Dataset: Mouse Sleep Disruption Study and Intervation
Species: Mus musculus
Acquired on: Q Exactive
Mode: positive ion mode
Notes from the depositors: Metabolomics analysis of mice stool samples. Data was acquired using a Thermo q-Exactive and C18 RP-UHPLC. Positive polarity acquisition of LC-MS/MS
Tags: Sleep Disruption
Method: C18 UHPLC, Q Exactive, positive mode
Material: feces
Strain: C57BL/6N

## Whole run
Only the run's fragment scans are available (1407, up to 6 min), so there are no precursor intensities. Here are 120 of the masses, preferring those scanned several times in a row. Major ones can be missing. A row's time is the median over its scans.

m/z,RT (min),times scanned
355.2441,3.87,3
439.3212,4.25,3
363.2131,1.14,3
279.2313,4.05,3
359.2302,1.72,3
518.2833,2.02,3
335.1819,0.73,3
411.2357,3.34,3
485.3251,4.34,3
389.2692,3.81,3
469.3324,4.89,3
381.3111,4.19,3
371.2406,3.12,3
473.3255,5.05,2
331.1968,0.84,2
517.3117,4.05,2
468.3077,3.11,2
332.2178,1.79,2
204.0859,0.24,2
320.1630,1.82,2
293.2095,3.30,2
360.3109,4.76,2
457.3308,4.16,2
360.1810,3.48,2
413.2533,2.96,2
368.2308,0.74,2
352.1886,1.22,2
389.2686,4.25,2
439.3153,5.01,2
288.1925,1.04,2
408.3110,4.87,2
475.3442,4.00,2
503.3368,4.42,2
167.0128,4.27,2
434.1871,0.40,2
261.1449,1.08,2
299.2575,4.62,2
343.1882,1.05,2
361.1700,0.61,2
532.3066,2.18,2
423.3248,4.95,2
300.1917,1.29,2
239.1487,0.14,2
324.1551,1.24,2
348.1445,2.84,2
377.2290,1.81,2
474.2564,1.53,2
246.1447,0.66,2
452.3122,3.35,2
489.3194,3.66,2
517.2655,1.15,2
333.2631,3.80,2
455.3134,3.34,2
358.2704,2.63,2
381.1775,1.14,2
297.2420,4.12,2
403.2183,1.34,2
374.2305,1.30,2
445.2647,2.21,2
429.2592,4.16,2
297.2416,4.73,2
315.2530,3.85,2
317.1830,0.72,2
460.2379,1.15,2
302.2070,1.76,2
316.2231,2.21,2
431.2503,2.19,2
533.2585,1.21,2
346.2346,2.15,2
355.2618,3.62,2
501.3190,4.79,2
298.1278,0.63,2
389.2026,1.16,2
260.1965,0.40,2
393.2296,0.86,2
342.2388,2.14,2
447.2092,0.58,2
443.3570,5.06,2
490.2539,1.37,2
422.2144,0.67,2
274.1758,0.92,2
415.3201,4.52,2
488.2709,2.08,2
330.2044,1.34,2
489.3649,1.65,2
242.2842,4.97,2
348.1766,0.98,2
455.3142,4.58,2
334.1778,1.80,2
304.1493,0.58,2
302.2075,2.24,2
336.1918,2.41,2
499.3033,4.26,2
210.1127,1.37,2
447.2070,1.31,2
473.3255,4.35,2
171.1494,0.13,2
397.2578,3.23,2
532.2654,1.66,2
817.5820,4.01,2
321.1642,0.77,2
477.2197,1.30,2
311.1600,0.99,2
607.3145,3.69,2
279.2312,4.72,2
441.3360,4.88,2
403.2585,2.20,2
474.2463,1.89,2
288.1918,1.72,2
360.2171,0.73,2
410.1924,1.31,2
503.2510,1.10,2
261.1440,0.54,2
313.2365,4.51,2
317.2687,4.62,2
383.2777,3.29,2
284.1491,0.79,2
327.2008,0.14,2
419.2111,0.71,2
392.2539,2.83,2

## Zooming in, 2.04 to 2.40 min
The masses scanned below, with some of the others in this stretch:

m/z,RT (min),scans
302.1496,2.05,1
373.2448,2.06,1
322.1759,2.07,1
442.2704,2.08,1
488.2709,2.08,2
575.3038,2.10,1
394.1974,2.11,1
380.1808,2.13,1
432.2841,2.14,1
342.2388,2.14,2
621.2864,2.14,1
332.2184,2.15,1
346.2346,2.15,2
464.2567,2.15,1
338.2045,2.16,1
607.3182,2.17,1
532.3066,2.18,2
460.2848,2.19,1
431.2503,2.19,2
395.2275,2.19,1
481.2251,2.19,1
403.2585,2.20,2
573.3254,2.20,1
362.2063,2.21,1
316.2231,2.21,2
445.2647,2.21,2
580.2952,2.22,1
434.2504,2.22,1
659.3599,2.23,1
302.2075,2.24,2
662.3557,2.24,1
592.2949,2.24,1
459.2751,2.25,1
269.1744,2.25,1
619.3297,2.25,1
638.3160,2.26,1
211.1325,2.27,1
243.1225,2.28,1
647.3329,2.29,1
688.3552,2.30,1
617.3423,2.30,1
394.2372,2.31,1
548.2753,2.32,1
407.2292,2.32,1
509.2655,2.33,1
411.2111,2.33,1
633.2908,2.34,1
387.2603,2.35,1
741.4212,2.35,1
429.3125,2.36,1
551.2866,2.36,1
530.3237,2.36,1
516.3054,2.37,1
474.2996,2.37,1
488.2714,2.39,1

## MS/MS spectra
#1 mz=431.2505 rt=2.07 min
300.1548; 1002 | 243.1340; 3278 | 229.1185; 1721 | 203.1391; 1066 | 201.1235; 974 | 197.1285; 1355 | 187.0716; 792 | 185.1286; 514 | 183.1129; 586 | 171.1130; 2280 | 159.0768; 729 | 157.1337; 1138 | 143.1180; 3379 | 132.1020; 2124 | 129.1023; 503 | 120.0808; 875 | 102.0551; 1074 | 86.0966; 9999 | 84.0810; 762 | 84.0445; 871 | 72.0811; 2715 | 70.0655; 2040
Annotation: C19H35N4O7+; most likely C19H34N4O7 as [M+H]+. No structure assigned. Likely class: Polypeptides.
Assigned peaks:
70.0655 = C4H8N+
72.0811 = C4H10N+
84.0445 = C4H6NO+
84.0810 = C5H10N+
86.0966 = C5H12N+
102.0551 = C4H8NO2+
132.1020 = C6H14NO2+
143.1180 = C7H15N2O+
157.1337 = C8H17N2O+
159.0768 = C6H11N2O3+
171.1130 = C8H15N2O2+
183.1129 = C9H15N2O2+
185.1286 = C9H17N2O2+
187.0716 = C7H11N2O4+
197.1285 = C10H17N2O2+
201.1235 = C9H17N2O3+
203.1391 = C9H19N2O3+
229.1185 = C10H17N2O4+
243.1340 = C11H19N2O4+ (loss of C8H16N2O3)
300.1548 = C13H22N3O5+ (loss of C6H13NO2)

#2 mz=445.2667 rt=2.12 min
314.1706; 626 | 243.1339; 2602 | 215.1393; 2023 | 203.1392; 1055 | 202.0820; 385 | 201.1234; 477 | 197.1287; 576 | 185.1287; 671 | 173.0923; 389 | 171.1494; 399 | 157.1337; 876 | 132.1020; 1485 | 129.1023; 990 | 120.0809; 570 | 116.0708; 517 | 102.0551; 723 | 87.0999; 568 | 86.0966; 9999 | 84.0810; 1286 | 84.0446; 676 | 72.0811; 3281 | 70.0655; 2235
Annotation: C20H37N4O7+; most likely C20H36N4O7 as [M+H]+. No structure assigned.
Structure candidates for C20H36N4O7 [M+H]+, most likely first:
10% CCC(C)C(NC(=O)C(C)NC(=O)C(CCC(=O)O)NC(=O)C(N)CC(C)C)C(=O)O (in silico)
90% none of these
Assigned peaks:
70.0655 = C4H8N+
72.0811 = C4H10N+
84.0446 = C4H6NO+
84.0810 = C5H10N+
86.0966 = C5H12N+
102.0551 = C4H8NO2+
116.0708 = C5H10NO2+
132.1020 = C6H14NO2+
157.1337 = C8H17N2O+
185.1287 = C9H17N2O2+
197.1287 = C10H17N2O2+
201.1234 = C9H17N2O3+
203.1392 = C9H19N2O3+
215.1393 = C10H19N2O3+
243.1339 = C11H19N2O4+
314.1706 = C14H24N3O5+ (loss of C6H13NO2)

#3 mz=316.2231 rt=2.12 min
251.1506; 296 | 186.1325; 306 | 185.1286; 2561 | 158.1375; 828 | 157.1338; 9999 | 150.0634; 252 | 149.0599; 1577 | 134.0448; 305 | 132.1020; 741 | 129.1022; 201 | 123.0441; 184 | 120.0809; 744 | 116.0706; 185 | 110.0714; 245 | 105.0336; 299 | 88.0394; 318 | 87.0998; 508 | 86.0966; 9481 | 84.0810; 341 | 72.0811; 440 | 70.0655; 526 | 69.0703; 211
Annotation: C15H30N3O4+; most likely C15H29N3O4 as [M+H]+. No structure assigned.
Structure candidates for C15H29N3O4 [M+H]+, most likely first:
8% Ala-Ile-Ile, CCC(C)C(NC(=O)C(NC(=O)C(C)N)C(C)CC)C(=O)O
6% Ala-Ile-Leu, CCC(C)C(NC(=O)C(C)N)C(=O)NC(CC(C)C)C(=O)O
5% Ala-Leu-Ile, CCC(C)C(NC(=O)C(CC(C)C)NC(=O)C(C)N)C(=O)O
3% Ala-Leu-Leu, CC(C)CC(NC(=O)C(CC(C)C)NC(=O)C(C)N)C(=O)O
78% none of these
Assigned peaks:
70.0655 = C4H8N+
72.0811 = C4H10N+
86.0966 = C5H12N+
132.1020 = C6H14NO2+ (loss of C9H16N2O2)
149.0599 = C9H9O2+
157.1338 = C8H17N2O+ (loss of C7H13NO3)
185.1286 = C9H17N2O2+ (loss of C6H13NO2)

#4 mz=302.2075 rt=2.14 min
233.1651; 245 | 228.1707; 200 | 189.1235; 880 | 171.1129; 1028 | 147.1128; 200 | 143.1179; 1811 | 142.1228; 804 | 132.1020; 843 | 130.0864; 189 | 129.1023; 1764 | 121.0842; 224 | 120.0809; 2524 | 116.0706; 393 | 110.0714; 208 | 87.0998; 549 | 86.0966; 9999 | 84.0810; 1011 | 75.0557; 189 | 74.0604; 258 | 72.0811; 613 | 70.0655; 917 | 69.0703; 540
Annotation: C14H28N3O4+; most likely C14H27N3O4 as [M+H]+. No structure assigned.
Assigned peaks:
69.0703 = C5H9+
70.0655 = C4H8N+
72.0811 = C4H10N+
84.0810 = C5H10N+
86.0966 = C5H12N+
132.1020 = C6H14NO2+ (loss of C8H14N2O2)
142.1228 = C8H16NO+ (loss of C6H12N2O3)
143.1179 = C7H15N2O+ (loss of C7H13NO3)
171.1129 = C8H15N2O2+ (loss of C6H13NO2)
189.1235 = C8H17N2O3+ (loss of C6H11NO)

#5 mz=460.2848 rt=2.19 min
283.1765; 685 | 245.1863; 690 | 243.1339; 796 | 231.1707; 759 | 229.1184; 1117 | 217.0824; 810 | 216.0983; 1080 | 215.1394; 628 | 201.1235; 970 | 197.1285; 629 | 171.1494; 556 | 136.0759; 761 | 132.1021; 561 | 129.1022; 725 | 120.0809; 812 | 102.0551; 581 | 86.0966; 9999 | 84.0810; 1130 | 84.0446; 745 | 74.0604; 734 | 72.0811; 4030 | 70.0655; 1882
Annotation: By mass alone: 102.0551 C4H8NO2+, 86.0966 C5H12N+, 84.0810 C5H10N+, 84.0446 C4H6NO+, 74.0604 C3H8NO+, 72.0811 C4H10N+, 70.0655 C4H8N+. Often a marker: 86.0966 (leucine or isoleucine immonium), 70.0655 (proline immonium); isomers are possible. No confident formula. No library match.

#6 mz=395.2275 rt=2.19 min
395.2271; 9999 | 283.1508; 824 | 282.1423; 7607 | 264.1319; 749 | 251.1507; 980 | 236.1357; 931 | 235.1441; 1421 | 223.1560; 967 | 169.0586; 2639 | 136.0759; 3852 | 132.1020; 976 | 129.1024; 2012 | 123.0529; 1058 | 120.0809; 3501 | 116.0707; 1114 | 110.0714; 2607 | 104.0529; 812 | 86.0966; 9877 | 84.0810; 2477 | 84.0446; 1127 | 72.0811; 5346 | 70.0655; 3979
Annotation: Best ion formula, uncertain: C17H32N4NaO5+.
Assigned peaks:
70.0655 = C4H8N+
72.0811 = C4H10N+
84.0446 = C4H6NO+
84.0810 = C5H10N+
86.0966 = C5H12N+
110.0714 = C5H8N3+
116.0707 = C5H10NO2+
123.0529 = C4H8N2NaO+
132.1020 = C6H14NO2+
136.0759 = C8H10NO+
169.0586 = C5H10N2NaO3+
223.1560 = C11H19N4O+ (loss of C6H13NaO4)
235.1441 = C13H19N2O2+
264.1319 = C11H19N3NaO3+ (loss of C6H13NO2)
282.1423 = C11H21N3NaO4+ (loss of C6H11NO)
283.1508 = C13H24NaO5+ (loss of C4H8N4)
395.2271 = precursor

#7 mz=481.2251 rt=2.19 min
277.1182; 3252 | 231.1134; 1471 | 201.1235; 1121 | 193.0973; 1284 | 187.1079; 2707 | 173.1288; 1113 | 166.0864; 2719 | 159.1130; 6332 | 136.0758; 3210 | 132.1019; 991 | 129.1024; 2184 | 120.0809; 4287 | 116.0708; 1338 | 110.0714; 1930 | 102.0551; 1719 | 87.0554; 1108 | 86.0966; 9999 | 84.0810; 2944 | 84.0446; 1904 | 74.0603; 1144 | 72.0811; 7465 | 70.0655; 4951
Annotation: C22H33N4O8+; most likely C22H32N4O8 as [M+H]+. No structure assigned. Likely class: Polypeptides.
Assigned peaks:
70.0655 = C4H8N+
72.0811 = C4H10N+
74.0603 = C3H8NO+
84.0446 = C4H6NO+
84.0810 = C5H10N+
86.0966 = C5H12N+
87.0554 = C3H7N2O+
102.0551 = C4H8NO2+
110.0714 = C5H8N3+
116.0708 = C5H10NO2+
132.1019 = C6H14NO2+
136.0758 = C8H10NO+
159.1130 = C7H15N2O2+
166.0864 = C9H12NO2+
173.1288 = C8H17N2O2+
187.1079 = C8H15N2O3+
193.0973 = C10H13N2O2+
201.1235 = C9H17N2O3+
231.1134 = C13H15N2O2+
277.1182 = C14H17N2O4+

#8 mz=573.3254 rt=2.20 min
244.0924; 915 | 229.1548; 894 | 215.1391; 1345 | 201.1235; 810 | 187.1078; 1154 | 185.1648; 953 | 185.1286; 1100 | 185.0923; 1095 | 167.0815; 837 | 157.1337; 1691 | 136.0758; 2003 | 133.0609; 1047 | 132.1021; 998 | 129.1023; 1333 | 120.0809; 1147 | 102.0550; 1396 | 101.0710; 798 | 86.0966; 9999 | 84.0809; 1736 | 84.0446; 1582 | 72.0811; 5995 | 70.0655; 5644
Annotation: Best ion formula, uncertain: C25H45N6O9+. This scan alone may not settle the call.
Assigned peaks:
70.0655 = C4H8N+
72.0811 = C4H10N+
84.0446 = C4H6NO+
84.0809 = C5H10N+
86.0966 = C5H12N+
101.0710 = C4H9N2O+
102.0550 = C4H8NO2+
132.1021 = C6H14NO2+
133.0609 = C4H9N2O3+
136.0758 = C8H10NO+
157.1337 = C8H17N2O+
167.0815 = C8H11N2O2+
185.0923 = C8H13N2O3+
185.1286 = C9H17N2O2+
185.1648 = C10H21N2O+
187.1078 = C8H15N2O3+
201.1235 = C9H17N2O3+
215.1391 = C10H19N2O3+
229.1548 = C11H21N2O3+
244.0924 = C9H14N3O5+

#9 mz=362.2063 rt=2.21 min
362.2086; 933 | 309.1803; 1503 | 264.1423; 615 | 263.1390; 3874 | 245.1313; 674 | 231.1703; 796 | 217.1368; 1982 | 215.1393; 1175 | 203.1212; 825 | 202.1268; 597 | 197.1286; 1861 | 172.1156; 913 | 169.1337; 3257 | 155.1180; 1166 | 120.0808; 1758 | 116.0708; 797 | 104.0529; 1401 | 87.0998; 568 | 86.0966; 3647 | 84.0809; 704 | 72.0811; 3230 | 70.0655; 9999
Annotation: C19H28N3O4+; most likely C19H27N3O4 as [M+H]+. No structure assigned.
Structure candidates for C19H27N3O4 [M+H]+, most likely first:
9% Pro-Phe-Val, CC(C)C(NC(=O)C(Cc1ccccc1)NC(=O)C1CCCN1)C(=O)O
3% Phe-Pro-Val, CC(C)C(NC(=O)C1CCCN1C(=O)C(N)Cc1ccccc1)C(=O)O
88% none of these
Assigned peaks:
70.0655 = C4H8N+
72.0811 = C4H10N+
84.0809 = C5H10N+
86.0966 = C5H12N+
116.0708 = C5H10NO2+
155.1180 = C8H15N2O+
169.1337 = C9H17N2O+ (loss of C10H11NO3)
197.1286 = C10H17N2O2+ (loss of C9H11NO2)
215.1393 = C10H19N2O3+ (loss of C9H9NO)
231.1703 = C11H23N2O3+ (loss of C8H5NO)
263.1390 = C14H19N2O3+ (loss of C5H9NO)
309.1803 = C16H25N2O4+ (loss of C3H3N)
362.2086 = precursor

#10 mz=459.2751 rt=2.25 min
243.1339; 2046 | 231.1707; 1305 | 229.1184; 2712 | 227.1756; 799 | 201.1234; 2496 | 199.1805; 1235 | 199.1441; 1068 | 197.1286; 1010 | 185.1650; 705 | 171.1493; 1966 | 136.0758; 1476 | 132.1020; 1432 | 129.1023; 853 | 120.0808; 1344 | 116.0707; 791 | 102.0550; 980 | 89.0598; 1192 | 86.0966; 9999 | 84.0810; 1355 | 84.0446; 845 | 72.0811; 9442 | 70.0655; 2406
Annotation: By mass alone: 116.0707 C5H10NO2+, 102.0550 C4H8NO2+, 89.0598 C4H9O2+, 86.0966 C5H12N+, 84.0810 C5H10N+, 84.0446 C4H6NO+, 72.0811 C4H10N+, 70.0655 C4H8N+. Often a marker: 86.0966 (leucine or isoleucine immonium), 70.0655 (proline immonium); isomers are possible. No confident formula. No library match.

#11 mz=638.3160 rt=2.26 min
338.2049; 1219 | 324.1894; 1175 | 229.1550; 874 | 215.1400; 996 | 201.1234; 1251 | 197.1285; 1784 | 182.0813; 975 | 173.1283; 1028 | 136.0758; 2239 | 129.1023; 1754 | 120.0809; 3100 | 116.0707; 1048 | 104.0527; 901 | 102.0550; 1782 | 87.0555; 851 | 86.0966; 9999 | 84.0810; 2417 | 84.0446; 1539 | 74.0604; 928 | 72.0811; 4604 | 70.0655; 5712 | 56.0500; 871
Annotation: By mass alone: 116.0707 C5H10NO2+, 102.0550 C4H8NO2+, 87.0555 C3H7N2O+, 86.0966 C5H12N+, 84.0810 C5H10N+, 84.0446 C4H6NO+, 74.0604 C3H8NO+, 72.0811 C4H10N+, 70.0655 C4H8N+, 56.0500 C3H6N+. Often a marker: 86.0966 (leucine or isoleucine immonium), 84.0810 (lysine or pipecolate immonium), 84.0446 (glutamate or glutamine fragment); isomers are possible. No confident formula. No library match.

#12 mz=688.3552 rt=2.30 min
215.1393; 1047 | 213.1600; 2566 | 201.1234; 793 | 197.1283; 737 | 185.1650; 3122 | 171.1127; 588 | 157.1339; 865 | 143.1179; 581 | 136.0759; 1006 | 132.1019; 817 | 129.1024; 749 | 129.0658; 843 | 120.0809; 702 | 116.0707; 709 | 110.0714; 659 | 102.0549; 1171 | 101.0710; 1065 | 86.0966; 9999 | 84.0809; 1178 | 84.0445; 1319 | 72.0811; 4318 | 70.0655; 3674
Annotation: By mass alone: 157.1339 C8H17N2O+, 136.0759 C8H10NO+, 129.0658 C5H9N2O2+, 116.0707 C5H10NO2+, 102.0549 C4H8NO2+, 101.0710 C4H9N2O+, 86.0966 C5H12N+, 84.0809 C5H10N+, 84.0445 C4H6NO+, 72.0811 C4H10N+, 70.0655 C4H8N+. Often a marker: 86.0966 (leucine or isoleucine immonium), 70.0655 (proline immonium); isomers are possible. No confident formula. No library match.

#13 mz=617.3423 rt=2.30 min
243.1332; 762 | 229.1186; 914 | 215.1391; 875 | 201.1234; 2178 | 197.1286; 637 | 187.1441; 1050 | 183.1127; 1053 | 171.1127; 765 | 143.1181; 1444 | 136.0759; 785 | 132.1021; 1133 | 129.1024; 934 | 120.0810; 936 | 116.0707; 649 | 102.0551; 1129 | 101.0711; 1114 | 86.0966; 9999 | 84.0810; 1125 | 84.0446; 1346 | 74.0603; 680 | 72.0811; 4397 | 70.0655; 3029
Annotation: By mass alone: 136.0759 C8H10NO+, 132.1021 C6H14NO2+, 116.0707 C5H10NO2+, 102.0551 C4H8NO2+, 101.0711 C4H9N2O+, 86.0966 C5H12N+, 84.0810 C5H10N+, 84.0446 C4H6NO+, 74.0603 C3H8NO+, 72.0811 C4H10N+, 70.0655 C4H8N+. Often a marker: 86.0966 (leucine or isoleucine immonium), 70.0655 (proline immonium); isomers are possible. No confident formula. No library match.

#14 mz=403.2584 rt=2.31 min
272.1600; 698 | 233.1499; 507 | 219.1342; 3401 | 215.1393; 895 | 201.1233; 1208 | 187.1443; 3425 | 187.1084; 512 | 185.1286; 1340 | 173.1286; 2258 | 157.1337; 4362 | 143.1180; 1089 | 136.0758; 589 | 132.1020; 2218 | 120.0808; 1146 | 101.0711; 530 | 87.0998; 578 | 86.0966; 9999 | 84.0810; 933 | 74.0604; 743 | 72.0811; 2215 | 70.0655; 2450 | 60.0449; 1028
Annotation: By mass alone: 101.0711 C4H9N2O+, 86.0966 C5H12N+, 84.0810 C5H10N+, 74.0604 C3H8NO+, 72.0811 C4H10N+, 70.0655 C4H8N+, 60.0449 C2H6NO+. Often a marker: 86.0966 (leucine or isoleucine immonium), 70.0655 (proline immonium); isomers are possible. Formula candidates: C23H35N2O4+, score 0.45. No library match.

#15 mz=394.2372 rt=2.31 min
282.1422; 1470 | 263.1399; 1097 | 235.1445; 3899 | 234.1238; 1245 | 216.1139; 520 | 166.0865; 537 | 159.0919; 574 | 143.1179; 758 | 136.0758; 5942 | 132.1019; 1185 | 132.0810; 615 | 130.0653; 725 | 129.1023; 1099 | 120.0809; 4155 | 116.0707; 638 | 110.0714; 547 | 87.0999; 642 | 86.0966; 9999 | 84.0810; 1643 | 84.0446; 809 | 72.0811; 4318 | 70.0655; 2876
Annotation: Best ion formula, uncertain: C17H36N3O5S+. This ion alone may not settle the call.
Assigned peaks:
70.0655 = C4H8N+
72.0811 = C4H10N+
84.0446 = C4H6NO+
84.0810 = C5H10N+
86.0966 = C5H12N+
110.0714 = C5H8N3+
116.0707 = C5H10NO2+
130.0653 = C9H8N+
132.0810 = C9H10N+
132.1019 = C6H14NO2+
136.0758 = C8H10NO+
143.1179 = C7H15N2O+
159.0919 = C10H11N2+
166.0865 = C9H12NO2+
216.1139 = C12H14N3O+

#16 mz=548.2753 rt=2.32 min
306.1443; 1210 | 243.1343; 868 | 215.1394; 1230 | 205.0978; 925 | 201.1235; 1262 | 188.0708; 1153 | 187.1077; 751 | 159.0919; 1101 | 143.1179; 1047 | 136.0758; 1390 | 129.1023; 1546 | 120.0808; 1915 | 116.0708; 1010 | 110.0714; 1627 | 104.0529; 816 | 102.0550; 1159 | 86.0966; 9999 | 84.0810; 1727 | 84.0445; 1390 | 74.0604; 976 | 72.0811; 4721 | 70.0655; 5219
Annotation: By mass alone: 159.0919 C10H11N2+, 116.0708 C5H10NO2+, 102.0550 C4H8NO2+, 86.0966 C5H12N+, 84.0810 C5H10N+, 84.0445 C4H6NO+, 74.0604 C3H8NO+, 72.0811 C4H10N+, 70.0655 C4H8N+. Often a marker: 86.0966 (leucine or isoleucine immonium), 84.0810 (lysine or pipecolate immonium), 70.0655 (proline immonium); isomers are possible. No confident formula. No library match.

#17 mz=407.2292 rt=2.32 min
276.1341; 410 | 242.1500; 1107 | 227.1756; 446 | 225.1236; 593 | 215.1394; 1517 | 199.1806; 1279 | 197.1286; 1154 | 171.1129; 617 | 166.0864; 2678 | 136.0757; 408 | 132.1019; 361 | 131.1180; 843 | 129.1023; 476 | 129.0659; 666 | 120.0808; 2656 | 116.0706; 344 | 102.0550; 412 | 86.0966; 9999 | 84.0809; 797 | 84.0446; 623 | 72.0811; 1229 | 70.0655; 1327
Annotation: Tentatively Leu-Gln-Phe, CC(C)CC(N)C(=O)NC(CCC(N)=O)C(=O)NC(Cc1ccccc1)C(=O)O or a related isomer (C20H30N4O5, [M+H]+). Likely class: Polypeptides.
Assigned peaks:
70.0655 = C4H8N+
72.0811 = C4H10N+
84.0446 = C4H6NO+
84.0809 = C5H10N+
86.0966 = C5H12N+
102.0550 = C4H8NO2+
129.0659 = C5H9N2O2+
131.1180 = C6H15N2O+
136.0757 = C8H10NO+
166.0864 = C9H12NO2+
171.1129 = C8H15N2O2+
197.1286 = C10H17N2O2+
199.1806 = C11H23N2O+
215.1394 = C10H19N2O3+ (loss of C10H12N2O2)
225.1236 = C11H17N2O3+ (loss of C9H14N2O2)
227.1756 = C12H23N2O2+ (loss of C8H8N2O3)
242.1500 = C11H20N3O3+ (loss of C9H11NO2)
276.1341 = C14H18N3O3+ (loss of C6H13NO2)

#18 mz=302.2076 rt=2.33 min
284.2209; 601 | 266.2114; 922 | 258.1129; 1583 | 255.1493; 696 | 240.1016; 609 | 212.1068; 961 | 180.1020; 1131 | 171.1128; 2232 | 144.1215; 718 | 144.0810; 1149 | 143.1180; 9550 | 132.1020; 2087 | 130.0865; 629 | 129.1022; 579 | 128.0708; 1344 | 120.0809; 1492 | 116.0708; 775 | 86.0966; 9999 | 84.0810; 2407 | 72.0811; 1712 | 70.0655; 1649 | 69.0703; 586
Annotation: C14H28N3O4+; most likely C14H27N3O4 as [M+H]+. No structure assigned.
Assigned peaks:
69.0703 = C5H9+
70.0655 = C4H8N+
72.0811 = C4H10N+
84.0810 = C5H10N+
86.0966 = C5H12N+
116.0708 = C5H10NO2+ (loss of C9H18N2O2)
128.0708 = C6H10NO2+ (loss of C8H18N2O2)
130.0865 = C6H12NO2+ (loss of C8H16N2O2)
132.1020 = C6H14NO2+ (loss of C8H14N2O2)
143.1180 = C7H15N2O+ (loss of C7H13NO3)
144.0810 = C10H10N+
171.1128 = C8H15N2O2+ (loss of C6H13NO2)

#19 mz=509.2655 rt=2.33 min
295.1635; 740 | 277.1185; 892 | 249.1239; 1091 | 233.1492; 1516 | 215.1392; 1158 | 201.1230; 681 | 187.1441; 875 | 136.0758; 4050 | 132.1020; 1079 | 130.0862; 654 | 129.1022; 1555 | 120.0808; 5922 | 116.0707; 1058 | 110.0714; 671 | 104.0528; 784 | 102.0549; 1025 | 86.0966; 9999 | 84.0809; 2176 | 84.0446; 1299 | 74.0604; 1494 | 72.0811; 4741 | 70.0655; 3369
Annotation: Best ion formula, uncertain: C21H41N4O8S+. This ion alone may not settle the call.
Assigned peaks:
70.0655 = C4H8N+
72.0811 = C4H10N+
74.0604 = C3H8NO+
84.0446 = C4H6NO+
84.0809 = C5H10N+
86.0966 = C5H12N+
102.0549 = C4H8NO2+
104.0528 = C4H10NS+
110.0714 = C5H8N3+
116.0707 = C5H10NO2+
130.0862 = C6H12NO2+
132.1020 = C6H14NO2+
136.0758 = C8H10NO+
187.1441 = C9H19N2O2+
201.1230 = C9H17N2O3+
215.1392 = C10H19N2O3+
233.1492 = C10H21N2O4+
249.1239 = C13H17N2O3+
277.1185 = C14H17N2O4+

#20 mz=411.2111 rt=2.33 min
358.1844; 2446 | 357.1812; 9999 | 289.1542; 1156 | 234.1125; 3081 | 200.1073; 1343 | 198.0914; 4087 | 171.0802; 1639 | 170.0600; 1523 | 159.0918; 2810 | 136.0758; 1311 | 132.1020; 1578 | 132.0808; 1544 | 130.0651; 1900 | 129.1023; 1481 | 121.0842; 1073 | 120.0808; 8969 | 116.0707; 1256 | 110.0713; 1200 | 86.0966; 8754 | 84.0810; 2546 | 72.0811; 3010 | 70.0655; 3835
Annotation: C20H31N2O7+; most likely C20H30N2O7 as [M+H]+. No structure assigned. Likely class: Carboxylic acids and derivatives.
Assigned peaks:
70.0655 = C4H8N+
72.0811 = C4H10N+
84.0810 = C5H10N+
86.0966 = C5H12N+
116.0707 = C5H10NO2+
130.0651 = C9H8N+
132.0808 = C9H10N+
132.1020 = C6H14NO2+
136.0758 = C8H10NO+
159.0918 = C10H11N2+
170.0600 = C11H8NO+
171.0802 = C12H11O+
198.0914 = C13H12NO+
200.1073 = C13H14NO+
234.1125 = C13H16NO3+ (loss of C7H15NO4)
289.1542 = C16H21N2O3+ (loss of C4H10O4)
357.1812 = C20H25N2O4+ (loss of 3 H2O)

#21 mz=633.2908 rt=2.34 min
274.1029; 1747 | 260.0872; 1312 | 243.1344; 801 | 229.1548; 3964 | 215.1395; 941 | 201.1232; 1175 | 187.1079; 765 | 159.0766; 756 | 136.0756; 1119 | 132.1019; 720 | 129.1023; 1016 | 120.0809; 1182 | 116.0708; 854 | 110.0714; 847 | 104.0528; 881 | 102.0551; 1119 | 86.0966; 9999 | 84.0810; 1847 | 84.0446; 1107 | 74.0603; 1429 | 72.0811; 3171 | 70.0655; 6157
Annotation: By mass alone: 159.0766 C6H11N2O3+, 116.0708 C5H10NO2+, 102.0551 C4H8NO2+, 86.0966 C5H12N+, 84.0810 C5H10N+, 84.0446 C4H6NO+, 74.0603 C3H8NO+, 72.0811 C4H10N+, 70.0655 C4H8N+. Often a marker: 86.0966 (leucine or isoleucine immonium), 84.0810 (lysine or pipecolate immonium), 70.0655 (proline immonium); isomers are possible. No confident formula. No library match.

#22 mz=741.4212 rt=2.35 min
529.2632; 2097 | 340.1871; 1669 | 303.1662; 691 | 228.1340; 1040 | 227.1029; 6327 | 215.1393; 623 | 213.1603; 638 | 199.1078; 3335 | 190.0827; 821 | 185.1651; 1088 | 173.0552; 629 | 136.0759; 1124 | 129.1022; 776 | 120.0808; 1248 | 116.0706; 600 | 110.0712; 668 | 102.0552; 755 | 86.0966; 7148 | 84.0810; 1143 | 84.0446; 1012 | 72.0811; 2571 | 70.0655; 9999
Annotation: By mass alone: 173.0552 C6H9N2O4+, 116.0706 C5H10NO2+, 110.0712 C5H8N3+, 102.0552 C4H8NO2+, 86.0966 C5H12N+, 84.0810 C5H10N+, 84.0446 C4H6NO+, 72.0811 C4H10N+, 70.0655 C4H8N+. Often a marker: 86.0966 (leucine or isoleucine immonium), 70.0655 (proline immonium); isomers are possible. No confident formula. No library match.

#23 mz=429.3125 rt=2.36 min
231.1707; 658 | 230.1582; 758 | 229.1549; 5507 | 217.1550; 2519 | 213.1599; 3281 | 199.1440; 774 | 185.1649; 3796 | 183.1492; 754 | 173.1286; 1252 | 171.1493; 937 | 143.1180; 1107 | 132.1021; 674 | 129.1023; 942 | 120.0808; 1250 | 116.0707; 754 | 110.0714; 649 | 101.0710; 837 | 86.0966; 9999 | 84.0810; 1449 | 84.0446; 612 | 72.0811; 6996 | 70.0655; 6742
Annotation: By mass alone: 116.0707 C5H10NO2+, 101.0710 C4H9N2O+, 86.0966 C5H12N+, 84.0810 C5H10N+, 84.0446 C4H6NO+, 72.0811 C4H10N+, 70.0655 C4H8N+. Often a marker: 86.0966 (leucine or isoleucine immonium), 70.0655 (proline immonium); isomers are possible. Formula candidates: C26H41N2O3+, score 0.22. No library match.

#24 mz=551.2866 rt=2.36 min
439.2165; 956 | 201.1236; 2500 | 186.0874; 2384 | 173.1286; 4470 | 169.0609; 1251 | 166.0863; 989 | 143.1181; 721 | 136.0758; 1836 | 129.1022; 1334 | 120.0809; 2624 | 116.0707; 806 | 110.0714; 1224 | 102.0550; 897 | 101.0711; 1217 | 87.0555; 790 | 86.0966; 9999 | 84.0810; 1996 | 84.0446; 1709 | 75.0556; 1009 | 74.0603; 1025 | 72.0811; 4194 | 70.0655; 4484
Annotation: Best ion formula, uncertain: C22H43N6O8S+. This ion alone may not settle the call.
Assigned peaks:
70.0655 = C4H8N+
72.0811 = C4H10N+
74.0603 = C3H8NO+
75.0556 = C2H7N2O+
84.0446 = C4H6NO+
84.0810 = C5H10N+
86.0966 = C5H12N+
87.0555 = C3H7N2O+
101.0711 = C4H9N2O+
102.0550 = C4H8NO2+
110.0714 = C5H8N3+
116.0707 = C5H10NO2+
136.0758 = C8H10NO+
143.1181 = C7H15N2O+
166.0863 = C9H12NO2+
169.0609 = C7H9N2O3+
173.1286 = C8H17N2O2+
186.0874 = C7H12N3O3+
201.1236 = C9H17N2O3+

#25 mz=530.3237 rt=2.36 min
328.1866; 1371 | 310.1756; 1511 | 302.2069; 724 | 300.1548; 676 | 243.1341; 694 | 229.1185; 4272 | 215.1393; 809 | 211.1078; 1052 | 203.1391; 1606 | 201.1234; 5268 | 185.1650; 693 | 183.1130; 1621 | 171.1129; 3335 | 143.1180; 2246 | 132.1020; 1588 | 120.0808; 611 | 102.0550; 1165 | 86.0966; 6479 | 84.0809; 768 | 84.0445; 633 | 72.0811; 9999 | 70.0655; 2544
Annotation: By mass alone: 102.0550 C4H8NO2+, 86.0966 C5H12N+, 84.0809 C5H10N+, 84.0445 C4H6NO+, 72.0811 C4H10N+, 70.0655 C4H8N+. Often a marker: 86.0966 (leucine or isoleucine immonium), 70.0655 (proline immonium); isomers are possible. No confident formula. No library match.

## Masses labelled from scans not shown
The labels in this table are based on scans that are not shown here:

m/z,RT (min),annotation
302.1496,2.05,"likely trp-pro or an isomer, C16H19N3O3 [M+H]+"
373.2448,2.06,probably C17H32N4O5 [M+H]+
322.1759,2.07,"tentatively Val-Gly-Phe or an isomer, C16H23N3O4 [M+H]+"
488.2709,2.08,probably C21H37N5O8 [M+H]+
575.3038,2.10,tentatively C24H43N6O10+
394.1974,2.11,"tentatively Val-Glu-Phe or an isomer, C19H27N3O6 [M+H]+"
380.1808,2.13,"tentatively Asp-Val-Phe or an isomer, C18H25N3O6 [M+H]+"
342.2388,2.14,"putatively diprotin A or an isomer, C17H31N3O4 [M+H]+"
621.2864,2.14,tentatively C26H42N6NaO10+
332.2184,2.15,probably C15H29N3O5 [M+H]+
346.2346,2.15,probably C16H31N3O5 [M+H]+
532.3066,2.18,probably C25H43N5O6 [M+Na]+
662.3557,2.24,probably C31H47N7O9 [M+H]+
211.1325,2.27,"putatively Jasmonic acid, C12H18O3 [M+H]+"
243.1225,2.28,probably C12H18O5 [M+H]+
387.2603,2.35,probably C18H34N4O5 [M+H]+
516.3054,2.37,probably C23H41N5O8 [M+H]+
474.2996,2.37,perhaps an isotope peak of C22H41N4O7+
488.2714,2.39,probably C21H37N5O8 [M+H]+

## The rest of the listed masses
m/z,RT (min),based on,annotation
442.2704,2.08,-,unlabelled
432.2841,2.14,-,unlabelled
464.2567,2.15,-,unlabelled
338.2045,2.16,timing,probably [M+Na]+ of the molecule that gives 316.2231 (C15H29N3O4)
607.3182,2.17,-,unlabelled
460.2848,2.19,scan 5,unlabelled
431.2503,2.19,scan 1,probably C19H34N4O7 [M+H]+
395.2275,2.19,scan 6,tentatively C17H32N4NaO5+
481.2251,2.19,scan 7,probably C22H32N4O8 [M+H]+
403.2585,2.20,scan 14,unlabelled
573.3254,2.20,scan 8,tentatively C25H45N6O9+
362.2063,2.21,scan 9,probably C19H27N3O4 [M+H]+
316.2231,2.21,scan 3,probably C15H29N3O4 [M+H]+
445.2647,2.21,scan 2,probably C20H36N4O7 [M+H]+
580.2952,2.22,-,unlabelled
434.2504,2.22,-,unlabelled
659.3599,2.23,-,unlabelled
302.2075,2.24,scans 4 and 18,probably C14H27N3O4 [M+H]+
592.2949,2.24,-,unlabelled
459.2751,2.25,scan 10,unlabelled
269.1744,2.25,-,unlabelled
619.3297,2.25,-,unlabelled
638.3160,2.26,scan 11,unlabelled
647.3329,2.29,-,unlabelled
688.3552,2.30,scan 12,unlabelled
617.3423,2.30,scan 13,unlabelled
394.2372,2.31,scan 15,tentatively C17H36N3O5S+
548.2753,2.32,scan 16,unlabelled
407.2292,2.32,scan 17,"tentatively Leu-Gln-Phe or an isomer, C20H30N4O5 [M+H]+"
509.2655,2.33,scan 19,tentatively C21H41N4O8S+
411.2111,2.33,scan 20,probably C20H30N2O7 [M+H]+
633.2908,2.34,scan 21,unlabelled
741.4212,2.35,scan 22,unlabelled
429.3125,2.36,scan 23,unlabelled
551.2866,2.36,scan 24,tentatively C22H43N6O8S+
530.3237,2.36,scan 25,unlabelled

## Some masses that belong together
- At 2.21 min, 2 masses probably come from one molecule, C15H29N3O4: 316.2231 [M+H]+ and 338.2045 [M+Na]+.